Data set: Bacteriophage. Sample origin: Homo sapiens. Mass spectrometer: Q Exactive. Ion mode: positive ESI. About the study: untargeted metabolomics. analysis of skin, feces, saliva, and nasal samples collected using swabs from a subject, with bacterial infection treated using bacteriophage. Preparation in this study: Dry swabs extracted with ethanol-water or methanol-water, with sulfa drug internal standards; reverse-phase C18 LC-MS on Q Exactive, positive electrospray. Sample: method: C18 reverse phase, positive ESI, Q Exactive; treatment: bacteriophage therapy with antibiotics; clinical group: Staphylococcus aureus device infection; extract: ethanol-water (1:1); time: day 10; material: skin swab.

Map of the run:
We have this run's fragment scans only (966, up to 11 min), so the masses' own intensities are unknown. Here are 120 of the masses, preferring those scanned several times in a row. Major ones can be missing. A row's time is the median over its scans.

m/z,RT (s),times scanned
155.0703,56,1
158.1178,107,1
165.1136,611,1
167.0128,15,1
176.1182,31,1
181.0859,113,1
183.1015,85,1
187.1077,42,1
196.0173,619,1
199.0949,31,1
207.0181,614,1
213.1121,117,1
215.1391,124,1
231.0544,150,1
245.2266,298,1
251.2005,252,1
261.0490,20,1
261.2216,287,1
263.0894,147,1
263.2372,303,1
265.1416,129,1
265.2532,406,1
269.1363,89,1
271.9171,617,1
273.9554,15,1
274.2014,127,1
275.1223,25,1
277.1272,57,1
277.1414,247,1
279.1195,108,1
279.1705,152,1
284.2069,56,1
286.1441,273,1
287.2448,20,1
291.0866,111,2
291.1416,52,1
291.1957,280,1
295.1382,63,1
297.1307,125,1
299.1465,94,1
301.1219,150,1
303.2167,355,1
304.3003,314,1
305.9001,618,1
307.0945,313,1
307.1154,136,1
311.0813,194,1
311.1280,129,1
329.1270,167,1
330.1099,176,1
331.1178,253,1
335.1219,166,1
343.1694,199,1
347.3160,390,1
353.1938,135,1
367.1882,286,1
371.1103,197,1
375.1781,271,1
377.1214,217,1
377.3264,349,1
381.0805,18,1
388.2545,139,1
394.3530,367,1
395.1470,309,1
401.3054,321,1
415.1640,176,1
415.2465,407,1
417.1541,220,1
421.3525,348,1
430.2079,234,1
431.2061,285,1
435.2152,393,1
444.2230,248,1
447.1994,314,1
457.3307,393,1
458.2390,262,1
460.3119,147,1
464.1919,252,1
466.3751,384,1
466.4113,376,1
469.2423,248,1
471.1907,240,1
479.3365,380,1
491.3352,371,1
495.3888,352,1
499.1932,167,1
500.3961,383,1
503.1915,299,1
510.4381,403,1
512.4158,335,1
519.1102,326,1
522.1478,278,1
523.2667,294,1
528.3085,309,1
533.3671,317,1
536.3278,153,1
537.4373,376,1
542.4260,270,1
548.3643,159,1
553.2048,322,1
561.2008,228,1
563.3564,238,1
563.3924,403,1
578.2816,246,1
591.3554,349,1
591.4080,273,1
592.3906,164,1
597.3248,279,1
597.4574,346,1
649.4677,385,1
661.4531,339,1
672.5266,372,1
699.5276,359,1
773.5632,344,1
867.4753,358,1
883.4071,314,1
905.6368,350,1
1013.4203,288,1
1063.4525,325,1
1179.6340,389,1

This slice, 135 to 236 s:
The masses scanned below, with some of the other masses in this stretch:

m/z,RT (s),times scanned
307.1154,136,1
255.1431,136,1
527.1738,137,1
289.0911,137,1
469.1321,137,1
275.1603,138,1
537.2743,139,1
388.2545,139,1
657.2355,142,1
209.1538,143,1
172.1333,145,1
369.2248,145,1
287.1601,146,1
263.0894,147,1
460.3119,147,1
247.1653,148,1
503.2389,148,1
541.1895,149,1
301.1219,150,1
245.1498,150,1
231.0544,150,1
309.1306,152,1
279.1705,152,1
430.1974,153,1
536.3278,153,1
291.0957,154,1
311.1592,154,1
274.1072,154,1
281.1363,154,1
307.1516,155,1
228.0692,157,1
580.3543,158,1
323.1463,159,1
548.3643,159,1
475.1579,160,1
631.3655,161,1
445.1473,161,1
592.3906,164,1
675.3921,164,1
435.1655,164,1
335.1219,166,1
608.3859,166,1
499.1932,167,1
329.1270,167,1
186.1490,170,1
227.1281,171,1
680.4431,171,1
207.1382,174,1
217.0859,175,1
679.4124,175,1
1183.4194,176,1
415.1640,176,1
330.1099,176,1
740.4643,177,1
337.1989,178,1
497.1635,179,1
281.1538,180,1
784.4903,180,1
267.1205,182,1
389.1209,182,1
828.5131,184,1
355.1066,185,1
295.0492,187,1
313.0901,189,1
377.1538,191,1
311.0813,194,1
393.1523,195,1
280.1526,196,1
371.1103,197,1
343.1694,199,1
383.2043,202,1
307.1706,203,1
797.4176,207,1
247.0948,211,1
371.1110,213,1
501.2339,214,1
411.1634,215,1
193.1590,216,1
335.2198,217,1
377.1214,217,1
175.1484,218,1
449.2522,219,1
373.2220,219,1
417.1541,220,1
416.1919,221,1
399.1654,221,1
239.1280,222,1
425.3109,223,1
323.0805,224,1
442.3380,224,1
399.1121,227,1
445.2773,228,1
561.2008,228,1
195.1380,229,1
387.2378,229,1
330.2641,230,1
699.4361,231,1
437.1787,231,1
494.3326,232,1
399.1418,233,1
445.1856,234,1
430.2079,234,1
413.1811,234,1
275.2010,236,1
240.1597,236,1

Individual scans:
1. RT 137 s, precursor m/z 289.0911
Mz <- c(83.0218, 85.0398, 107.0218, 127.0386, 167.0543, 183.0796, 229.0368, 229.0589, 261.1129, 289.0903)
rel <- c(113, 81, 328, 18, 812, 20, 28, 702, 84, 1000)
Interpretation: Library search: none. Formula candidates: C11H14N4NaO4+ 0.10. Fragments with one fitting formula: 85.0398 C3H5N2O+.

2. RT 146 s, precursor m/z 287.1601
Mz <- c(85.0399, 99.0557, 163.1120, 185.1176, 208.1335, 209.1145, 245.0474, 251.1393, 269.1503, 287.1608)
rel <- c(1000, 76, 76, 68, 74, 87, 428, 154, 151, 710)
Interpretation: Ion C13H23N2O5+, likely [M+H]+ of C13H22N2O5; structure open.
Chance of each structure for C13H22N2O5 [M+H]+:
- 13% O=C(O)CCCCCCCC(C(=O)O)C1CNC(=O)N1 (in silico)
- 87% other

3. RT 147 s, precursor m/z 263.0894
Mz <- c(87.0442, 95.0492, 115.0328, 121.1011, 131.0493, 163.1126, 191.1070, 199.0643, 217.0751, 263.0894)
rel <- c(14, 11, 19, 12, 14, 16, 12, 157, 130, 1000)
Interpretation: Tentative composition C12H16NaO5+. This ion alone may not settle the call.

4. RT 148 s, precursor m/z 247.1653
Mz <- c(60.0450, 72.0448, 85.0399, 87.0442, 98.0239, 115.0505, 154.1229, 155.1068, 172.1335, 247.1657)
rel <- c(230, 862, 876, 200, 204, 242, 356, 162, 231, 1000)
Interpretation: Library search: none. Formula candidates: C11H23N2O4+ 0.63. Losses from the precursor: C2H5NO2 to 172.1335. Fragments with one fitting formula: 172.1335 C9H18NO2+, 154.1229 C9H16NO+, 115.0505 C4H7N2O2+, 85.0399 C3H5N2O+, 72.0448 C3H6NO+.

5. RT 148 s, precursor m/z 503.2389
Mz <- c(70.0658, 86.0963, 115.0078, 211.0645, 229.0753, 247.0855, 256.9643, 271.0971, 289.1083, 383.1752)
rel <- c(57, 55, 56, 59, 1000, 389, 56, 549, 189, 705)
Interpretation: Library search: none. Formula: undetermined. Fragments with one fitting formula: 86.0963 C5H12N+, 70.0658 C4H8N+.

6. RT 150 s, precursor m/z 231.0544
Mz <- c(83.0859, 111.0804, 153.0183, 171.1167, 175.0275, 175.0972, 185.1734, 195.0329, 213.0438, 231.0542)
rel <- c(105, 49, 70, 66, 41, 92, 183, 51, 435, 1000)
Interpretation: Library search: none. Formula: undetermined. Losses from the precursor: H2O to 213.0438, 2 H2O to 195.0329. Fragments with one fitting formula: 111.0804 C7H11O+, 83.0859 C6H11+.

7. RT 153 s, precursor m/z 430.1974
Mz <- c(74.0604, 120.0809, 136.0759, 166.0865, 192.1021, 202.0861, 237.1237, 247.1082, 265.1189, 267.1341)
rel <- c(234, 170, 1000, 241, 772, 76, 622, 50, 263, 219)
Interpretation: Likely Tyr-Thr-Phe, CC(O)C(NC(=O)C(N)Cc1ccc(O)cc1)C(=O)NC(Cc1ccccc1)C(=O)O or a close isomer (C22H27N3O6, [M+H]+).

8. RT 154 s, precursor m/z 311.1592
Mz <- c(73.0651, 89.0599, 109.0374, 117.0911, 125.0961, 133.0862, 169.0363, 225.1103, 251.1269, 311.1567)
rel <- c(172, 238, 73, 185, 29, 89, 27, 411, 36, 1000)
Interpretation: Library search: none. Formula: undetermined. Fragments with one fitting formula: 133.0862 C6H13O3+, 125.0961 C8H13O+, 117.0911 C6H13O2+, 89.0599 C4H9O2+, 73.0651 C4H9O+. Possible markers: 133.0862 (polyethylene glycol unit), 89.0599 (polyethylene glycol unit).

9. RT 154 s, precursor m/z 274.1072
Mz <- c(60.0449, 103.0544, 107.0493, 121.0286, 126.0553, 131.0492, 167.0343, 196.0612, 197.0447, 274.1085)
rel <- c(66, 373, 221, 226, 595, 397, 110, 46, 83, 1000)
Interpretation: The ion is C15H16NO4+. A better scan would help confirm this.
Chance of each structure for C15H15NO4 [M+H]+:
- 17% Cc1cc(O)cc(=O)n1C(Cc1ccccc1)C(=O)O
- 14% Cc1c(O)c(=O)ccn1C(Cc1ccccc1)C(=O)O
- 69% other

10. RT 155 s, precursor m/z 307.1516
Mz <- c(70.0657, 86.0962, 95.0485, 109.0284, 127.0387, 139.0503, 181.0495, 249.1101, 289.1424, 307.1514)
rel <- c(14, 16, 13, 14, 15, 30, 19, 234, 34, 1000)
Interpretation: Tentative composition C15H24NaO5+.

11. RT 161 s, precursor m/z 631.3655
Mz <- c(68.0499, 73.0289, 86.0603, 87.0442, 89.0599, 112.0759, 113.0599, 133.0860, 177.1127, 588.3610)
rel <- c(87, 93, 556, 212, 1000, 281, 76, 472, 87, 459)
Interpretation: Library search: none. Formula candidates: C27H55N2O14+ 0.16. Losses from the precursor: HNCO to 588.3610. Fragments with one fitting formula: 133.0860 C6H13O3+, 112.0759 C6H10NO+, 89.0599 C4H9O2+, 87.0442 C4H7O2+, 86.0603 C4H8NO+. Possible markers: 133.0860 (polyethylene glycol unit), 89.0599 (polyethylene glycol unit).

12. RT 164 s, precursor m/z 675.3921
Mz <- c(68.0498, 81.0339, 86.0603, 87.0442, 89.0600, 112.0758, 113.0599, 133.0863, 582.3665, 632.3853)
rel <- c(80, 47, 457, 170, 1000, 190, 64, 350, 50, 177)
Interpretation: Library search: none. Formula: undetermined. Losses from the precursor: HNCO to 632.3853. Fragments with one fitting formula: 133.0863 C6H13O3+, 112.0758 C6H10NO+, 89.0600 C4H9O2+, 87.0442 C4H7O2+, 86.0603 C4H8NO+. Possible markers: 133.0863 (polyethylene glycol unit), 89.0600 (polyethylene glycol unit).

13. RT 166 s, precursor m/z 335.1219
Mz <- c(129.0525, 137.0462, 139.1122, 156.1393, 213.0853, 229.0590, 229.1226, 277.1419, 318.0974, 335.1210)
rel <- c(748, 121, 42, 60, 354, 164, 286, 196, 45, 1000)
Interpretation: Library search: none. Formula: undetermined. Fragments with one fitting formula: 139.1122 C9H15O+, 137.0462 C5H5N4O+.

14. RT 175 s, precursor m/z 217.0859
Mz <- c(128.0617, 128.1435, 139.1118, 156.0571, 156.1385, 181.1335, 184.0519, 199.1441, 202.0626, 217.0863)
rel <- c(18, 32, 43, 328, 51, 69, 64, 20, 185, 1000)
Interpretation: The ion is C13H13O3+. A better scan would help confirm this.
Chance of each structure for C13H12O3 [M+H]+:
- 13% COc1ccc2ccccc(=O)c2c1OC (in silico)
- 87% other

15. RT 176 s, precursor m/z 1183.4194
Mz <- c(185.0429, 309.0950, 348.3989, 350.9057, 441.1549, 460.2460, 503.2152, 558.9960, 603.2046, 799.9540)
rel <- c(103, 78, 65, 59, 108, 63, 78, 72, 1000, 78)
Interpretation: Tentative composition C56H72NaO26+. Some main peaks are unassigned, so the spectrum may be mixed.

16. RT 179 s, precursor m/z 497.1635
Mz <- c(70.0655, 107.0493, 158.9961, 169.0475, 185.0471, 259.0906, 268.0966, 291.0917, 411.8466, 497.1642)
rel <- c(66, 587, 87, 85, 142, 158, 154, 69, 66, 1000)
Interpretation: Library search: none. Formula: undetermined. Fragments with one fitting formula: 107.0493 C7H7O+, 70.0655 C4H8N+.

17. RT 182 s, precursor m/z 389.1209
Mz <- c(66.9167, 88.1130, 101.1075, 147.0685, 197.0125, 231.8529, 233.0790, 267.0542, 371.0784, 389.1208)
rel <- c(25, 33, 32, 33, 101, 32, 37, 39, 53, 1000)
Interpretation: Tentative composition C18H22NaO8+. A better scan would help confirm this.

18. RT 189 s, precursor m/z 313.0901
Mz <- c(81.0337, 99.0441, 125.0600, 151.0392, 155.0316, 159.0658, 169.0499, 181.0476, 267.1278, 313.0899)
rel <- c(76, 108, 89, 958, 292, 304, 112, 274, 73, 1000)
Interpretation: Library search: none. Formula: undetermined. Losses from the precursor: C5H8O4 to 181.0476. Fragments with one fitting formula: 169.0499 C8H9O4+, 159.0658 C7H11O4+, 125.0600 C7H9O2+, 99.0441 C5H7O2+, 81.0337 C5H5O+.

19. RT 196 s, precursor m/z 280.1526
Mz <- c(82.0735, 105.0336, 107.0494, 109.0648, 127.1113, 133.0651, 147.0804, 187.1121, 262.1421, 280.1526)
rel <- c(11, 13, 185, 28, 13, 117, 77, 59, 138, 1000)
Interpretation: Ion C13H23NNaO4+, likely [M+Na]+ of C13H23NO4; structure open. This ion alone may not settle the call.

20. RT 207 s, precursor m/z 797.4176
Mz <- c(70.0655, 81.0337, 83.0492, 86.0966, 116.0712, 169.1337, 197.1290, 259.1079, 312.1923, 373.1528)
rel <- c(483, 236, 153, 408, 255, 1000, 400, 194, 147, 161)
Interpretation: Ion C39H57N8O10+, likely [M+H]+ of C39H56N8O10; structure open. Likely class: Polypeptides.

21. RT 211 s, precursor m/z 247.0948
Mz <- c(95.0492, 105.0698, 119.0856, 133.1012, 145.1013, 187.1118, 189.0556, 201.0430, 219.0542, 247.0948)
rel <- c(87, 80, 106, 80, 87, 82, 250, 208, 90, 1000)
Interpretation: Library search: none. Formula: undetermined. Fragments with one fitting formula: 145.1013 C11H13+, 133.1012 C10H13+, 119.0856 C9H11+, 105.0698 C8H9+, 95.0492 C6H7O+.

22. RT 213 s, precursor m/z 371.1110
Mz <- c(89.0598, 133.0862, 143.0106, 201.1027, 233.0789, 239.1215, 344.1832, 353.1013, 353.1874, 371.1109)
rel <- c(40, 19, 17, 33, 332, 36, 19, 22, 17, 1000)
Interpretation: Tentative composition C18H20NaO7+. A better scan would help confirm this.

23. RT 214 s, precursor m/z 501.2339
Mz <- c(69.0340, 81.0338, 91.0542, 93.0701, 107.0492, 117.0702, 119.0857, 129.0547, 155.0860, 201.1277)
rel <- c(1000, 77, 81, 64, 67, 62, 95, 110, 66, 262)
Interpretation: Precursor ion composition C24H37O11+; no structure assigned.

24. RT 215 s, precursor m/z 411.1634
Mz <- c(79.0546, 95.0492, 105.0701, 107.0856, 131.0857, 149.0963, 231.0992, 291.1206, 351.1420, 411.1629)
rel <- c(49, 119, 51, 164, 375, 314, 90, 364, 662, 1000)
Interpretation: Ion C18H28NaO9+, likely [M+Na]+ of C18H28O9; structure open.
Chance of each structure for C18H28O9 [M+Na]+:
- 19% CC(=O)OCC(OC(C)=O)C1(C)CCC(C(C)(COC(C)=O)OC(C)=O)O1
- 3% CC(=O)OCC(C)C(OC(C)=O)C1OC(OC(C)=O)CC(OC(C)=O)C1C
- 3% CC(=O)OC(C)CC(CC(CC(CC=O)OC(C)=O)OC(C)=O)OC(C)=O (in silico)
- 75% other

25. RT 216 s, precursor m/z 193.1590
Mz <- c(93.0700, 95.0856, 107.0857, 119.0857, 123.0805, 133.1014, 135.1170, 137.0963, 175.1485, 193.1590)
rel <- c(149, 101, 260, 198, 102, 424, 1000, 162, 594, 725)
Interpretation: Ion C13H21O+, likely [M+H]+ of C13H20O; structure open.
Chance of each structure for C13H20O [M+H]+:
- 10% Ionone, CC(=O)C=CC1C(C)=CCCC1(C)C
- 5% 1-(3-methyl-6-prop-1-en-2-ylcyclohex-2-en-1-yl)propan-2-one, C=C(C)C1CCC(C)=CC1CC(C)=O
- 4% pseudoionone, CC(=O)C=CC=C(C)CCC=C(C)C
- 81% other

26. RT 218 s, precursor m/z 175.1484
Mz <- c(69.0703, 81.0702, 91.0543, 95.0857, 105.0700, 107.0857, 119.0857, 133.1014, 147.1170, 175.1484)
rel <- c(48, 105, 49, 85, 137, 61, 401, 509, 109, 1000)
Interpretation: Elutes with scan 25, and the two masses fit one molecule, C13H20O, as [M+H]+ there and [M+H-H2O]+ here. The ion is then C13H19+.

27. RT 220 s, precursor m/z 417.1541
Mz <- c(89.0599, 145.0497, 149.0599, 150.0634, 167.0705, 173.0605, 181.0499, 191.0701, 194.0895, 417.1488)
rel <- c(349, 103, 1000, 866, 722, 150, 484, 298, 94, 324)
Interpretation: Tentative composition C22H25O8+. A better scan would help confirm this.
Chance of each structure for C22H26O9 [M+H-H2O]+:
- 15% Ciwujiatone, COc1cc(C(=O)C2COC(c3cc(OC)c(O)c(OC)c3)C2CO)cc(OC)c1O
- 85% other

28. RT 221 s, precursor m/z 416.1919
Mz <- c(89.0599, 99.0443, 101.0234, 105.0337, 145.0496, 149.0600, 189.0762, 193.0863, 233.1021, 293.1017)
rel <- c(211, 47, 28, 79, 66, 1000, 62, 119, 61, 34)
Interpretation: Ion C19H30NO9+, likely [M+NH4]+ of C19H26O9; structure open.
Chance of each structure for C19H26O9 [M+NH4]+:
- 21% O=C(CCC(=O)OCCOCCOC(=O)c1ccccc1)OCCOCCO (in silico)
- 79% other

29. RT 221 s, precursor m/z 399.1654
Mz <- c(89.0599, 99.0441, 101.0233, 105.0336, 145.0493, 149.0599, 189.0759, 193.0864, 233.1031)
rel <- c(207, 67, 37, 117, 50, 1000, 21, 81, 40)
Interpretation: Appears at about the same time as scan 28, and together they fit one molecule, C19H26O9, as [M+NH4]+ there and [M+H]+ here. That would make the ion C19H27O9+.
Chance of each structure for C19H26O9 [M+H]+:
- 13% O=C(CCC(=O)OCCOCCOC(=O)c1ccccc1)OCCOCCO (in silico)
- 3% O=C(O)CCC(=O)OCCOCCOCCOCCOC(=O)c1ccccc1 (in silico)
- 84% other

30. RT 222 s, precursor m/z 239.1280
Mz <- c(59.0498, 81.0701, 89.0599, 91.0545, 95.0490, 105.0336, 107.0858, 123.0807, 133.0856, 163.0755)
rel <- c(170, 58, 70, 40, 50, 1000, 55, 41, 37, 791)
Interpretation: Ion C13H19O4+, likely [M+H]+ of C13H18O4; structure open. Likely class: Benzene and substituted derivatives.

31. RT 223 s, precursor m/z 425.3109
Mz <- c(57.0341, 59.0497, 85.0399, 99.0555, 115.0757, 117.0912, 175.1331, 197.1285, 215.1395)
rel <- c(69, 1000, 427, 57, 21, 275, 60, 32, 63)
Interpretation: Likely PPG (7), CC(O)COC(C)COC(C)COC(C)COC(C)COC(C)COC(C)CO (C21H44O8, [M+H]+). Likely class: Organooxygen compounds.
Chance of each structure for C21H44O8 [M+H]+:
- 82% PPG (7), CC(O)COC(C)COC(C)COC(C)COC(C)COC(C)COC(C)CO
- 18% other

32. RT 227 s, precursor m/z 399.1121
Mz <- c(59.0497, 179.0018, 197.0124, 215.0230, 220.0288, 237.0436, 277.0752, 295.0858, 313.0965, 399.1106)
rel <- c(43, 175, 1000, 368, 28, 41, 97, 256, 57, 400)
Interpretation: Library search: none. Formula candidates: C18H23O8S+ 0.10.

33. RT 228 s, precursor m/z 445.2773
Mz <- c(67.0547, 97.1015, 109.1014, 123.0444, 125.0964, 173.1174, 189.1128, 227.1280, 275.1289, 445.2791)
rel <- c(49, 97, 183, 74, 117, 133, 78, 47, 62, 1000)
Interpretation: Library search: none. Formula: undetermined. Fragments with one fitting formula: 173.1174 C9H17O3+, 125.0964 C8H13O+, 123.0444 C7H7O2+, 109.1014 C8H13+, 97.1015 C7H13+.

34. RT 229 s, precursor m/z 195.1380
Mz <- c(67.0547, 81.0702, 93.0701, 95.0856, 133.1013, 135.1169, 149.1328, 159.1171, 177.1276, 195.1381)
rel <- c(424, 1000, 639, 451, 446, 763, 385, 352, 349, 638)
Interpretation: The ion is C12H19O2+.

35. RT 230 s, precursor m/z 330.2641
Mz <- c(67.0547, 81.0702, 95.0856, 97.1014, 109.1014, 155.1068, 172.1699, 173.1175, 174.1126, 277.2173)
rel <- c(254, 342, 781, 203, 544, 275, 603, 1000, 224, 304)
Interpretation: The ion is C18H36NO4+.

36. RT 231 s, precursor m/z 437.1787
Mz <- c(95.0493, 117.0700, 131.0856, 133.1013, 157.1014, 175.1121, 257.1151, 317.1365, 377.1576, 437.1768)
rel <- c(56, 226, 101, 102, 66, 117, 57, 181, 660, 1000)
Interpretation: Ion C20H30NaO9+, likely [M+Na]+ of C20H30O9; structure open. Likely class: Carboxylic acids and derivatives.

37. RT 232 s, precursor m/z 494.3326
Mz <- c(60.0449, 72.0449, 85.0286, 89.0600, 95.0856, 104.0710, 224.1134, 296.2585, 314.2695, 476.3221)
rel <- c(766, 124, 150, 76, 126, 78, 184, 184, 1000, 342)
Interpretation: Ion C24H48NO9+, likely [M+H]+ of C24H47NO9; structure open.

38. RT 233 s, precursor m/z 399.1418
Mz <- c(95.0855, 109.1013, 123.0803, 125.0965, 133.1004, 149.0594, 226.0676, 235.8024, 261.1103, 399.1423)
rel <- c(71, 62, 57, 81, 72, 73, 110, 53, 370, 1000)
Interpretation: Tentative composition C20H24NaO7+.
Chance of each structure for C20H24O7 [M+Na]+:
- 20% CC(C)C12OC1C(O)C1(O)C3(C)CCC4=C(COC4=O)C3CC3OC31C2=O
- 14% Triptolidenol, CC(C)(O)C12OC1C1OC13C1(C)CCC4=C(COC4=O)C1CC1OC13C2O
- 8% 5alpha-Hydroxytriptolide, CC(C)C12OC1C1OC13C1(OC1CC1(O)C4=C(CCC13C)C(=O)OC4)C2O
- 58% other

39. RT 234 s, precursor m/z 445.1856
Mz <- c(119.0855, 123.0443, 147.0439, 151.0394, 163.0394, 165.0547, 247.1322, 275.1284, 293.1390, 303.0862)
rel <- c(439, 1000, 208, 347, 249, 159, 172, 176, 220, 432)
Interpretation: The ion is C24H29O8+.

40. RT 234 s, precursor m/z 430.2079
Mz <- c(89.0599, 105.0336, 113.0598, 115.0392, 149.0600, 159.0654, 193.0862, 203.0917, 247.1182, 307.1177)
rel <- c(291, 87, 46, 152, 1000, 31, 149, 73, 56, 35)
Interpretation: Ion C20H32NO9+, likely [M+NH4]+ of C20H28O9; structure open. Likely class: Benzene and substituted derivatives.
Chance of each structure for C20H28O9 [M+NH4]+:
- 12% O=C(CCCC(=O)OCCOCCOC(=O)c1ccccc1)OCCOCCO (in silico)
- 88% other

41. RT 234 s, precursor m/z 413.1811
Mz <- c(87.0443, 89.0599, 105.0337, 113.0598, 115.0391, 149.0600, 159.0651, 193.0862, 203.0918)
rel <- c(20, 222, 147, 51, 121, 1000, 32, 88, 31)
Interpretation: Appears at about the same time as scan 40, and together they fit one molecule, C20H28O9, as [M+NH4]+ there and [M+H]+ here. That would make the ion C20H29O9+.

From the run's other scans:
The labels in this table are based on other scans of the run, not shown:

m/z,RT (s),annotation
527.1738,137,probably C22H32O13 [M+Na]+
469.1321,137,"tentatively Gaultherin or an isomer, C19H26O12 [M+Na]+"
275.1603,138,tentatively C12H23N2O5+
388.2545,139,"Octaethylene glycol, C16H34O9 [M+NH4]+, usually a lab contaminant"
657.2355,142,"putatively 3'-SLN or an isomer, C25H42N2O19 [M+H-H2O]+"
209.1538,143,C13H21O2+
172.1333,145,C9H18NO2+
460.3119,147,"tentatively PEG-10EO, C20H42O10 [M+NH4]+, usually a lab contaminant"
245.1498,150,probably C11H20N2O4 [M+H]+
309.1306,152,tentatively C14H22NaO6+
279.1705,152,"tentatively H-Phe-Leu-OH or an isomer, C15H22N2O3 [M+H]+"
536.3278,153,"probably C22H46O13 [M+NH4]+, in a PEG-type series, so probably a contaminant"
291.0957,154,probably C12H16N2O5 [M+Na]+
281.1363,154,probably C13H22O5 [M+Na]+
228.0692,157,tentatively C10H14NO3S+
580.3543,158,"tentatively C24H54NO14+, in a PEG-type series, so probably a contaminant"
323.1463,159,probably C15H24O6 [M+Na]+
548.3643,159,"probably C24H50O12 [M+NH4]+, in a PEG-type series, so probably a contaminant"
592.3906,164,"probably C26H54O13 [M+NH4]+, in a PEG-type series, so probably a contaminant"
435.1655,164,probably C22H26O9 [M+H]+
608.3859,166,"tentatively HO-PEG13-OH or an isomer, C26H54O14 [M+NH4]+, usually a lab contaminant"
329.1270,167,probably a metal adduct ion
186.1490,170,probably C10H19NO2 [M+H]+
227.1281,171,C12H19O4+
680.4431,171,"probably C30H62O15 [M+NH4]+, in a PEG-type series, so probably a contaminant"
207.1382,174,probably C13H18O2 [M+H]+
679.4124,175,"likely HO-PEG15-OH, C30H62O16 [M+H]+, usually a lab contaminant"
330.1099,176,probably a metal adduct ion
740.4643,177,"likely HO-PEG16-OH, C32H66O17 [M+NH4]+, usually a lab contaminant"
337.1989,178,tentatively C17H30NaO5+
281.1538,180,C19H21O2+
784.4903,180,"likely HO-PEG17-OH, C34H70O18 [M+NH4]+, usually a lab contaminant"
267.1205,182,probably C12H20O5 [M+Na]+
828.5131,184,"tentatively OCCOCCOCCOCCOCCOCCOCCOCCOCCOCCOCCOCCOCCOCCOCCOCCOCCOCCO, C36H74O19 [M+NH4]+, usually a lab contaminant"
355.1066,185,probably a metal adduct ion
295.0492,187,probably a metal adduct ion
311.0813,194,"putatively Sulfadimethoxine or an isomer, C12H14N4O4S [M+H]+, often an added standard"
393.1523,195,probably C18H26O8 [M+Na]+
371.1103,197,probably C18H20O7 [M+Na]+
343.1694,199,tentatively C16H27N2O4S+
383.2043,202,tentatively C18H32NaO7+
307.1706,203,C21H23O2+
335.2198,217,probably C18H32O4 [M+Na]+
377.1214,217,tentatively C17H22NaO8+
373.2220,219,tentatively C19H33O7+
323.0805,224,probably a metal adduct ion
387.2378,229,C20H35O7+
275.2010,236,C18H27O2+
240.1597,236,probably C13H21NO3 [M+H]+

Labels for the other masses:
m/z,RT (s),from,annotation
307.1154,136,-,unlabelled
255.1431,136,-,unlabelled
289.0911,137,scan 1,unlabelled
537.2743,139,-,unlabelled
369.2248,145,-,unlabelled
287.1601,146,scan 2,probably C13H22N2O5 [M+H]+
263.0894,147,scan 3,tentatively C12H16NaO5+
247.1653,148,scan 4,unlabelled
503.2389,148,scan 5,unlabelled
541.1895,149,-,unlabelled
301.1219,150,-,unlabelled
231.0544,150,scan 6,unlabelled
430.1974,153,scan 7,"likely Tyr-Thr-Phe or an isomer, C22H27N3O6 [M+H]+"
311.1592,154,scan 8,unlabelled
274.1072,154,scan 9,probably C15H16NO4+
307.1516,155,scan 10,tentatively C15H24NaO5+
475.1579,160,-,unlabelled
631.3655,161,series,"likely an ethoxylated polymer, one of a series with steps of C2H4O"
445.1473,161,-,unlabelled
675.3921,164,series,"likely an ethoxylated polymer, one of a series with steps of C2H4O"
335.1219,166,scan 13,unlabelled
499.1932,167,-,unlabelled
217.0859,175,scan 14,probably C13H13O3+
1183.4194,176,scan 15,tentatively C56H72NaO26+ (the spectrum may be mixed)
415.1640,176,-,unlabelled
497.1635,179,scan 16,unlabelled
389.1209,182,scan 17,tentatively C18H22NaO8+
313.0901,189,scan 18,unlabelled
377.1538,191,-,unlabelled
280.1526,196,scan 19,probably C13H23NO4 [M+Na]+
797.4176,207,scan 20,probably C39H56N8O10 [M+H]+
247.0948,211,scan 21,unlabelled
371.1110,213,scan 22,tentatively C18H20NaO7+
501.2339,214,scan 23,C24H37O11+
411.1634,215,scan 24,probably C18H28O9 [M+Na]+
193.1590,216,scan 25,probably C13H20O [M+H]+
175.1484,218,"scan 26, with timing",probably [M+H-H2O]+ of the molecule that gives 193.1590 (C13H20O)
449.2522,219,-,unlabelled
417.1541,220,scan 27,tentatively C22H25O8+
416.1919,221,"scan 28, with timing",probably [M+NH4]+ of the molecule that gives 399.1654 (C19H26O9)
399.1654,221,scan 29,probably C19H26O9 [M+H]+
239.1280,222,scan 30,probably C13H18O4 [M+H]+
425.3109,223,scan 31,"likely PPG (7), C21H44O8 [M+H]+, usually a lab contaminant"
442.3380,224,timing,"probably [M+NH4]+ of the molecule that gives 425.3109 (likely PPG (7)), usually a lab contaminant"
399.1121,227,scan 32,unlabelled
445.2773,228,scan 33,unlabelled
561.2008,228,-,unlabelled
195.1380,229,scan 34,C12H19O2+
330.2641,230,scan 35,C18H36NO4+
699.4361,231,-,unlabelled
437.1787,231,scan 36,probably C20H30O9 [M+Na]+
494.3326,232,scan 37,probably C24H47NO9 [M+H]+
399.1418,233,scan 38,tentatively C20H24NaO7+
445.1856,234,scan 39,C24H29O8+
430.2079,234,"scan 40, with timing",probably [M+NH4]+ of the molecule that gives 413.1811 (C20H28O9)
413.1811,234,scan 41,probably C20H28O9 [M+H]+

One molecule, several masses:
- At 216 s, 2 masses probably come from one molecule, C13H20O: 193.1590 [M+H]+ and 175.1484 [M+H-H2O]+.
- At 221 s, 2 masses probably come from one molecule, C19H26O9: 399.1654 [M+H]+ and 416.1919 [M+NH4]+.
- At 223 s, 2 masses probably come from one molecule, likely PPG (7) (C21H44O8), usually a lab contaminant: 425.3109 [M+H]+ and 442.3380 [M+NH4]+.
- At 234 s, 2 masses probably come from one molecule, C20H28O9: 413.1811 [M+H]+ and 430.2079 [M+NH4]+.